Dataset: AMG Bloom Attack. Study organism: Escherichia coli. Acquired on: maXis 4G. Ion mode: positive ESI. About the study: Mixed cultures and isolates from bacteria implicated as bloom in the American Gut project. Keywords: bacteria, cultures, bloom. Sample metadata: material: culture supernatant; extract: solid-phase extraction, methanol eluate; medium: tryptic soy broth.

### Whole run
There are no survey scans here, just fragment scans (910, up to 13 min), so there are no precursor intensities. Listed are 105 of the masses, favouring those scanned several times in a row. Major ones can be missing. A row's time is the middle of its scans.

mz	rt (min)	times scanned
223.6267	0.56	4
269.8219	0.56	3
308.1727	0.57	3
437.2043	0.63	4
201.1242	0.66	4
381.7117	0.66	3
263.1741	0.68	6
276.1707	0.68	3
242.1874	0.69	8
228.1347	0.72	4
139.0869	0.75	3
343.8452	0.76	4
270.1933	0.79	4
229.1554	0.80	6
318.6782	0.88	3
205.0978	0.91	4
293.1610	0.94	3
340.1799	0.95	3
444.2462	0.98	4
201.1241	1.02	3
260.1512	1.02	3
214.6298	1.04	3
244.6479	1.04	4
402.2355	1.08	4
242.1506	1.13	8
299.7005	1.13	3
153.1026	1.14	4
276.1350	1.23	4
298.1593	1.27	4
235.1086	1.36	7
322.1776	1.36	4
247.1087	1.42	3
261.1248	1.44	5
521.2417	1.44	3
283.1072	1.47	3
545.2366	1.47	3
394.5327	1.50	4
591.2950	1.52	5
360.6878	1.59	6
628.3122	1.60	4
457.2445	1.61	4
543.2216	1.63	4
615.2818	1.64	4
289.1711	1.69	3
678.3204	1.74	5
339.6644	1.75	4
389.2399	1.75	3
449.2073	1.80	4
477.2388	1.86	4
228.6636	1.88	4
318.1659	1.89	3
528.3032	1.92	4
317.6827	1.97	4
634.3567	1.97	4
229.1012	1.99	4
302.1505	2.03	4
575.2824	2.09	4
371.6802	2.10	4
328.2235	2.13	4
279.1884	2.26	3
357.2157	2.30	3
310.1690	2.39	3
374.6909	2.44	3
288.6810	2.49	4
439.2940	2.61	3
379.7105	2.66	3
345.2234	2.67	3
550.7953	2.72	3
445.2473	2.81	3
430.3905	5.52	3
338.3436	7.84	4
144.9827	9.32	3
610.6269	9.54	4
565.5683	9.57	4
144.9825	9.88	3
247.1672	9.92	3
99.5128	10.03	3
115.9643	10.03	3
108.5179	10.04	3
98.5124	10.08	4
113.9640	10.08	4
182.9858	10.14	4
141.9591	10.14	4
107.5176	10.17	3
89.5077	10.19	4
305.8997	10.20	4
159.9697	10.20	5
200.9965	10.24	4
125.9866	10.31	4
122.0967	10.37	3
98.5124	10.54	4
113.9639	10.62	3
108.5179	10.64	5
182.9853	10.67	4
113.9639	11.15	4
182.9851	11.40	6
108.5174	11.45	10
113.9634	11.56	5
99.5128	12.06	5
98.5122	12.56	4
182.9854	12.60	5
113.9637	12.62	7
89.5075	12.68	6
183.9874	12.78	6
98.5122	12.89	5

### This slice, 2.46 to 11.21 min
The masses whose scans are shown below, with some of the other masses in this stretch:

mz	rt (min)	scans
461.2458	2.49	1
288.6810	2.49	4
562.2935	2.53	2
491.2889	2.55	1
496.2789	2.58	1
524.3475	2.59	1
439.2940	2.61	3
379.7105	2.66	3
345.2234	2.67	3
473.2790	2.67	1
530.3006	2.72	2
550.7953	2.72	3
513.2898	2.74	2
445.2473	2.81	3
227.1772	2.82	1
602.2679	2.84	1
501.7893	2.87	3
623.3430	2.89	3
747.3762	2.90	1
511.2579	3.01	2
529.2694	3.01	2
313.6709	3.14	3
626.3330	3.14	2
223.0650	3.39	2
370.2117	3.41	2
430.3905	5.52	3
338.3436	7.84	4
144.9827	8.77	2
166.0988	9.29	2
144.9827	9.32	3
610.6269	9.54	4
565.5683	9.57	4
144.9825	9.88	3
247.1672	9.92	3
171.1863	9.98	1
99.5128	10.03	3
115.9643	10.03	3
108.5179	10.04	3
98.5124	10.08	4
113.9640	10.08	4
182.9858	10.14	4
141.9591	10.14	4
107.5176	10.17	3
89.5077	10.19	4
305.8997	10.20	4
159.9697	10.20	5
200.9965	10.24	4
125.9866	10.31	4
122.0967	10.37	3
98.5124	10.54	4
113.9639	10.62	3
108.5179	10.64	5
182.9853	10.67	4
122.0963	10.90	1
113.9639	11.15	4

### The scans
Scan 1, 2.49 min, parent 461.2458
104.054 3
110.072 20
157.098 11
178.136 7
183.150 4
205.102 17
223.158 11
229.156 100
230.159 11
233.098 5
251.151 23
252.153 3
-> The ion is C20H37N4O6S+. Estimated probability 1.00. Likely class: Carboxylic acids and derivatives.
Assigned peaks:
m/z 110.072 C5H8N3+
m/z 157.098 C7H13N2O2+
m/z 178.136 C7H20N3S+
m/z 183.150 C10H19N2O+
m/z 223.158 C8H23N4OS+

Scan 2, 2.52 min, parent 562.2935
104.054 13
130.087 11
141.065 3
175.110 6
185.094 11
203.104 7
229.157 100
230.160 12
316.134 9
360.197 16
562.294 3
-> Likely formula C24H43N5O8S ([M+H]+, ion C24H44N5O8S+). Estimated probability 0.91.
Assigned peaks:
m/z 104.054 C4H10NS+
m/z 130.087 C6H12NO2+
m/z 203.104 C8H15N2O4+
m/z 316.134 C13H22N3O4S+
m/z 562.294 C24H44N5O8S+ precursor

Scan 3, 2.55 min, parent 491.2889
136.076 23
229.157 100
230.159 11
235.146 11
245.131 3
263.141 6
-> The ion is C25H39N4O6+. Estimated probability 0.99. Likely class: Carboxylic acids and derivatives.
Assigned peaks:
m/z 136.076 C8H10NO+
m/z 263.141 C19H19O+

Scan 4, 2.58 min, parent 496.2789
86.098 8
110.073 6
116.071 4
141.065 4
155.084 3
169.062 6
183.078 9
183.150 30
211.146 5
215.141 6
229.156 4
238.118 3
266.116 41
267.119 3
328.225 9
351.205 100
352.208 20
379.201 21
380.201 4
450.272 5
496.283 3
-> Likely formula C23H37N5O7 ([M+H]+, ion C23H38N5O7+). Estimated probability 0.96. Likely class: Polypeptides.
Assigned peaks:
m/z 86.098 C5H12N+
m/z 116.071 C5H10NO2+
m/z 183.078 C8H11N2O3+
m/z 183.150 C10H19N2O+
m/z 266.116 C17H16NO2+
m/z 450.272 C22H36N5O5+ (CH2O2 lost)
Possible structures for C23H37N5O7 [M+H]+ (probability):
CCC(C)C(NC(=O)C1CCCN1C(=O)CNC(=O)C1CCC(=O)N1)C(=O)NC(C(=O)O)C(C)C (in silico), p=15%
CC(C)CC(NC(=O)C1CCCN1C(=O)CNC(=O)C1CCC(=O)N1)C(=O)NC(C(=O)O)C(C)C (in silico), p=4%
none of these, p=81%

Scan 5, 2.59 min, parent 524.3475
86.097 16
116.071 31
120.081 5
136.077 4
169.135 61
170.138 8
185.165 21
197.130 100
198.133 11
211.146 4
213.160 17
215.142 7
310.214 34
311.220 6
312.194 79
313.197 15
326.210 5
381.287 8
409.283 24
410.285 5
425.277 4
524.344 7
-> Likely formula C26H45N5O6 ([M+H]+, ion C26H46N5O6+). Estimated probability 0.98. Likely class: Polypeptides.
Assigned peaks:
m/z 86.097 C5H12N+
m/z 116.071 C5H10NO2+
m/z 120.081 C8H10N+
m/z 169.135 C9H17N2O+
m/z 185.165 C10H21N2O+
m/z 197.130 C15H17+
m/z 213.160 C11H21N2O2+
m/z 215.142 C15H19O+
m/z 310.214 C16H28N3O3+
m/z 312.194 C15H26N3O4+
m/z 524.344 C26H46N5O6+ precursor
Possible structures for C26H45N5O6 [M+H]+ (probability):
CC(C)CC(NC(=O)C(N)C(C)C)C(=O)N1CCCC1C(=O)NC(C(=O)N1CCCC1C(=O)O)C(C)C, p=45%
CCC(C)C(NC(=O)C(N)C(C)C)C(=O)N1CCCC1C(=O)NC(C(=O)N1CCCC1C(=O)O)C(C)C (in silico), p=5%
none of these, p=50%

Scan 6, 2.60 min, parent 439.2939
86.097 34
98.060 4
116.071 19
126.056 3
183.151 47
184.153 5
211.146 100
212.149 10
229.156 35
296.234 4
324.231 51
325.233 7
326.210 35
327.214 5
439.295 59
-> Likely formula C22H38N4O5 ([M+H]+, ion C22H39N4O5+). Estimated probability 0.99. Likely class: Polypeptides.
Assigned peaks:
m/z 86.097 C5H12N+
m/z 98.060 C5H8NO+
m/z 116.071 C5H10NO2+
m/z 211.146 C16H19+
m/z 439.295 C22H39N4O5+ precursor
Possible structures for C22H38N4O5 [M+H]+ (probability):
CC(C)CC(N)C(=O)N1CCCC1C(=O)NC(CC(C)C)C(=O)N1CCCC1C(=O)O (in silico), p=7%
CCC(C)C(N)C(=O)N1CCCC1C(=O)NC(CC(C)C)C(=O)N1CCCC1C(=O)O (in silico), p=4%
CCC(C)C(NC(=O)C1CCCN1C(=O)C(N)CC(C)C)C(=O)N1CCCC1C(=O)O (in silico), p=3%
none of these, p=86%

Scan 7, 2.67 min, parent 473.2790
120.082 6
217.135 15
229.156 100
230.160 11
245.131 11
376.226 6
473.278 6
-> Likely formula C25H36N4O5 ([M+H]+, ion C25H37N4O5+). Estimated probability 1.00. Likely class: Polypeptides.
Assigned peaks:
m/z 120.082 C8H10N+
m/z 217.135 C13H17N2O+
m/z 245.131 C19H17+
m/z 473.278 C25H37N4O5+ precursor
Possible structures for C25H36N4O5 [M+H]+ (probability):
CCC(C)C(NC(=O)C1CCCN1C(=O)C(Cc1ccccc1)NC(=O)C1CCCN1)C(=O)O (in silico), p=19%
CC(C)CC(NC(=O)C1CCCN1C(=O)C(Cc1ccccc1)NC(=O)C1CCCN1)C(=O)O (in silico), p=3%
none of these, p=78%

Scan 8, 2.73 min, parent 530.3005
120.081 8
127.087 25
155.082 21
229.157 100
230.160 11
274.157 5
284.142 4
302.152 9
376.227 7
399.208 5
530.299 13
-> Likely formula C27H39N5O6 ([M+H]+, ion C27H40N5O6+). Estimated probability 0.98. Likely class: Polypeptides.
Assigned peaks:
m/z 120.081 C8H10N+
m/z 127.087 C6H11N2O+
m/z 155.082 C7H11N2O2+
m/z 284.142 C21H18N+
m/z 376.227 C25H30NO2+
m/z 399.208 C26H27N2O2+
m/z 530.299 C27H40N5O6+ precursor
Possible structures for C27H39N5O6 [M+H]+ (probability):
CCC(C)C(NC(=O)C1CCCN1C(=O)C(Cc1ccccc1)NC(=O)C1CCCN1C(=O)CN)C(=O)O, p=49%
CC(C)CC(NC(=O)C1CCCN1C(=O)C(Cc1ccccc1)NC(=O)C1CCCN1C(=O)CN)C(=O)O, p=21%
none of these, p=30%

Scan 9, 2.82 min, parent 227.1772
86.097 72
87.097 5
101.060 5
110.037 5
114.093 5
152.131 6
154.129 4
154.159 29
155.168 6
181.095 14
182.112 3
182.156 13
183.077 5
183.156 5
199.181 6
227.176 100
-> Likely formula C12H22N2O2 ([M+H]+, ion C12H23N2O2+). Estimated probability 0.94. Likely class: Carboxylic acids and derivatives.
Assigned peaks:
m/z 86.097 C5H12N+
m/z 101.060 C5H9O2+
m/z 114.093 C6H12NO+
m/z 154.159 C10H20N+ (C2H3NO2 lost)
m/z 199.181 C11H23N2O+ (CO lost)
m/z 227.176 C12H23N2O2+ precursor
Possible structures for C12H22N2O2 [M+H]+ (probability):
Cyclo(L-leucyl-leucyl), CC(C)CC1NC(=O)C(CC(C)C)NC1=O, p=51%
Cyclo-(Leu-Ile), CCC(C)C1N=C(O)C(CC(C)C)N=C1O, p=4%
none of these, p=45%

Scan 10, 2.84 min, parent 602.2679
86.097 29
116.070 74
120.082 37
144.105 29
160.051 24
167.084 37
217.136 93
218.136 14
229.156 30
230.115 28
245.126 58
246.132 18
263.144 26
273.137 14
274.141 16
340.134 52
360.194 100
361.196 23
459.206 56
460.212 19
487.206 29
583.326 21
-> Likely formula C29H39N5O7S ([M+H]+, ion C29H40N5O7S+). Estimated probability 0.98. Likely class: Polypeptides.
Assigned peaks:
m/z 86.097 C5H12N+
m/z 116.070 C5H10NO2+
m/z 120.082 C8H10N+
m/z 160.051 C8H6N3O+
m/z 217.136 C10H21N2OS+
Possible structures for C29H39N5O7S [M+H]+ (probability):
CSCCC(NC(=O)C1CCC(=O)N1)C(=O)N1CCCC1C(=O)NC(Cc1ccccc1)C(=O)N1CCCC1C(=O)O (in silico), p=21%
none of these, p=79%

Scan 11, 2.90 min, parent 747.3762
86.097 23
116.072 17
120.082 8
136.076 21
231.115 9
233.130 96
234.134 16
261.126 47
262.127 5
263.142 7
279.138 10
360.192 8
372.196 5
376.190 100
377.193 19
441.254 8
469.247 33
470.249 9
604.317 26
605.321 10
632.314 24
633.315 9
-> Likely formula C39H50N6O9 ([M+H]+, ion C39H51N6O9+). Estimated probability 0.96.
Assigned peaks:
m/z 86.097 C5H12N+
m/z 116.072 C5H10NO2+
m/z 120.082 C8H10N+
m/z 136.076 C8H10NO+
m/z 261.126 C19H17O+
m/z 263.142 C19H19O+
m/z 376.190 C24H26NO3+
Possible structures for C39H50N6O9 [M+H]+ (probability):
CC(C)CC(NC(=O)C(Cc1ccccc1)NC(=O)C1CCC(=O)N1)C(=O)N1CCCC1C(=O)NC(Cc1ccc(O)cc1)C(=O)N1CCCC1C(=O)O (in silico), p=18%
none of these, p=82%

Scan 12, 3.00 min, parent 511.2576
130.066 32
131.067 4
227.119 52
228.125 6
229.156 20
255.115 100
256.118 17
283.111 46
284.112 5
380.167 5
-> Likely formula C27H34N4O6 ([M+H]+, ion C27H35N4O6+). Estimated probability 0.96.
Assigned peaks:
m/z 130.066 C9H8N+
m/z 227.119 C14H15N2O+
m/z 255.115 C20H15+

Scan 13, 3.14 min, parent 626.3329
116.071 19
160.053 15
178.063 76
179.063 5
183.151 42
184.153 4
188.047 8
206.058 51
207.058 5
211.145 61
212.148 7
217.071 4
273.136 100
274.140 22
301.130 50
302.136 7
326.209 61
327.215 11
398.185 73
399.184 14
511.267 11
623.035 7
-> Likely formula C31H43N7O7 ([M+H]+, ion C31H44N7O7+). Estimated probability 0.96. Likely class: Carboxylic acids and derivatives.
Assigned peaks:
m/z 116.071 C5H10NO2+
m/z 183.151 C10H19N2O+
m/z 211.145 C11H19N2O2+
m/z 399.184 C17H27N4O7+

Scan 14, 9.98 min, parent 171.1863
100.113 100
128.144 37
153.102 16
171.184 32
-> Likely formula C10H22N2 ([M+H]+, ion C10H23N2+). Estimated probability 0.91.
Assigned peaks:
m/z 100.113 C6H14N+ (C4H9N lost)
m/z 128.144 C8H18N+ (C2H5N lost)
m/z 171.184 C10H23N2+ precursor

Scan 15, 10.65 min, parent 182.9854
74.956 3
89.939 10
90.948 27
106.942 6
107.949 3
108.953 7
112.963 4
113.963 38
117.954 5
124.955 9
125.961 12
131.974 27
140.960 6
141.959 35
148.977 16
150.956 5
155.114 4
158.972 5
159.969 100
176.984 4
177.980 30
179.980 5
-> Likely inorganic or metal-containing ion. This scan alone may not settle the call. Estimated probability 0.78.

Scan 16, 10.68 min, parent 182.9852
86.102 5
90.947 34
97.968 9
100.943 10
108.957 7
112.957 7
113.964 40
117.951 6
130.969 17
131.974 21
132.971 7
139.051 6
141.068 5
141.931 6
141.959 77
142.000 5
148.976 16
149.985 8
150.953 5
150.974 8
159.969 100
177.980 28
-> Likely inorganic or metal-containing ion. Estimated probability 0.80.

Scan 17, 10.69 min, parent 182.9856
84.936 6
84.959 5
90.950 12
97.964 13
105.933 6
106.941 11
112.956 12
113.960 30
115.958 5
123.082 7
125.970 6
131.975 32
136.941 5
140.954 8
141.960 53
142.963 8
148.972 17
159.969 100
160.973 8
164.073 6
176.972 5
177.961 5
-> Likely inorganic or metal-containing ion. Estimated probability 0.80.

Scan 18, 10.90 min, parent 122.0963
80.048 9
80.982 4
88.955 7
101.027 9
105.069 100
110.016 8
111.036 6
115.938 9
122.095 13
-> The ion is C8H12N+. Estimated probability 0.99.
Assigned peaks:
m/z 80.048 C5H6N+ (C3H6 lost)
m/z 105.069 C8H9+ (NH3 lost)
m/z 122.095 C8H12N+ precursor

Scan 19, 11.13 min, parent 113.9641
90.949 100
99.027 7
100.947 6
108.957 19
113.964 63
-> Reads as iron adduct ion (FeC2H4NO+). Estimated probability 0.96.

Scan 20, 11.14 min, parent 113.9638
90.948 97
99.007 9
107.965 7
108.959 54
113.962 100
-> Reads as iron adduct ion (FeC2H4NO+). This scan alone may not settle the call. Estimated probability 0.94.

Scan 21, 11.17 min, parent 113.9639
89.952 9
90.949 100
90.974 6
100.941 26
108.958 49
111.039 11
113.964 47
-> Likely inorganic or metal-containing ion. Estimated probability 0.80.

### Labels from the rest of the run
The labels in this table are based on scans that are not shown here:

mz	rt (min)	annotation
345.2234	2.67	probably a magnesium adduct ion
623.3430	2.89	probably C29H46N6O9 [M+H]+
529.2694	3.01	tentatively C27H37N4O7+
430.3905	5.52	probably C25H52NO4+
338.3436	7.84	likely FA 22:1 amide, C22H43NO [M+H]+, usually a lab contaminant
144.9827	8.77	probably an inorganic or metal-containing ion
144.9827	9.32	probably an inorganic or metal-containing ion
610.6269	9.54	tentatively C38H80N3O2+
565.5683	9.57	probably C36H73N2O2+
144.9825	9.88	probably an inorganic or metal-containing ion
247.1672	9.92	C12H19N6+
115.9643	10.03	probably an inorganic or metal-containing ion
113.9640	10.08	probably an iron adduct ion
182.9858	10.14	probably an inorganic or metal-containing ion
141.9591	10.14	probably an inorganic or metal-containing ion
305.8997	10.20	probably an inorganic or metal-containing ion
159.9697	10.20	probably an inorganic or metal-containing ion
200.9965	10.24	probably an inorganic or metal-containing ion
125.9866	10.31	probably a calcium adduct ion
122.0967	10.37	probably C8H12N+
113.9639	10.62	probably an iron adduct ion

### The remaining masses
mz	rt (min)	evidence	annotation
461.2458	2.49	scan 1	C20H37N4O6S+
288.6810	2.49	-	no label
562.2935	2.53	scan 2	probably C24H43N5O8S [M+H]+
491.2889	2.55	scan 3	C25H39N4O6+
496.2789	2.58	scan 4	probably C23H37N5O7 [M+H]+
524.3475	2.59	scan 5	probably C26H45N5O6 [M+H]+
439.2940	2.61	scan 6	probably C22H38N4O5 [M+H]+
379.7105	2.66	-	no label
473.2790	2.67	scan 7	probably C25H36N4O5 [M+H]+
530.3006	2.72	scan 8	probably C27H39N5O6 [M+H]+
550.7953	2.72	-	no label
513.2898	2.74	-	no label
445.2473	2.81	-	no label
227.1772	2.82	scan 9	probably C12H22N2O2 [M+H]+
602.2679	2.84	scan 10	probably C29H39N5O7S [M+H]+
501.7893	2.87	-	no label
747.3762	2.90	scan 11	probably C39H50N6O9 [M+H]+
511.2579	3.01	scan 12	probably C27H34N4O6 [M+H]+
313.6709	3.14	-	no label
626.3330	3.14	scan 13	probably C31H43N7O7 [M+H]+
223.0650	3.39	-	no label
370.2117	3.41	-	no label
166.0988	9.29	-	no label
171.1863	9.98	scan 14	probably C10H22N2 [M+H]+
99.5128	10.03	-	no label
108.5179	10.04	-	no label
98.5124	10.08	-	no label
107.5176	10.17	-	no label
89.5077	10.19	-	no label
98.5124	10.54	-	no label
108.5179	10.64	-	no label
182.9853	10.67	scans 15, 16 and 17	probably an inorganic or metal-containing ion
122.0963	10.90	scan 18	C8H12N+
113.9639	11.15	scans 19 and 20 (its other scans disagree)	probably an iron adduct ion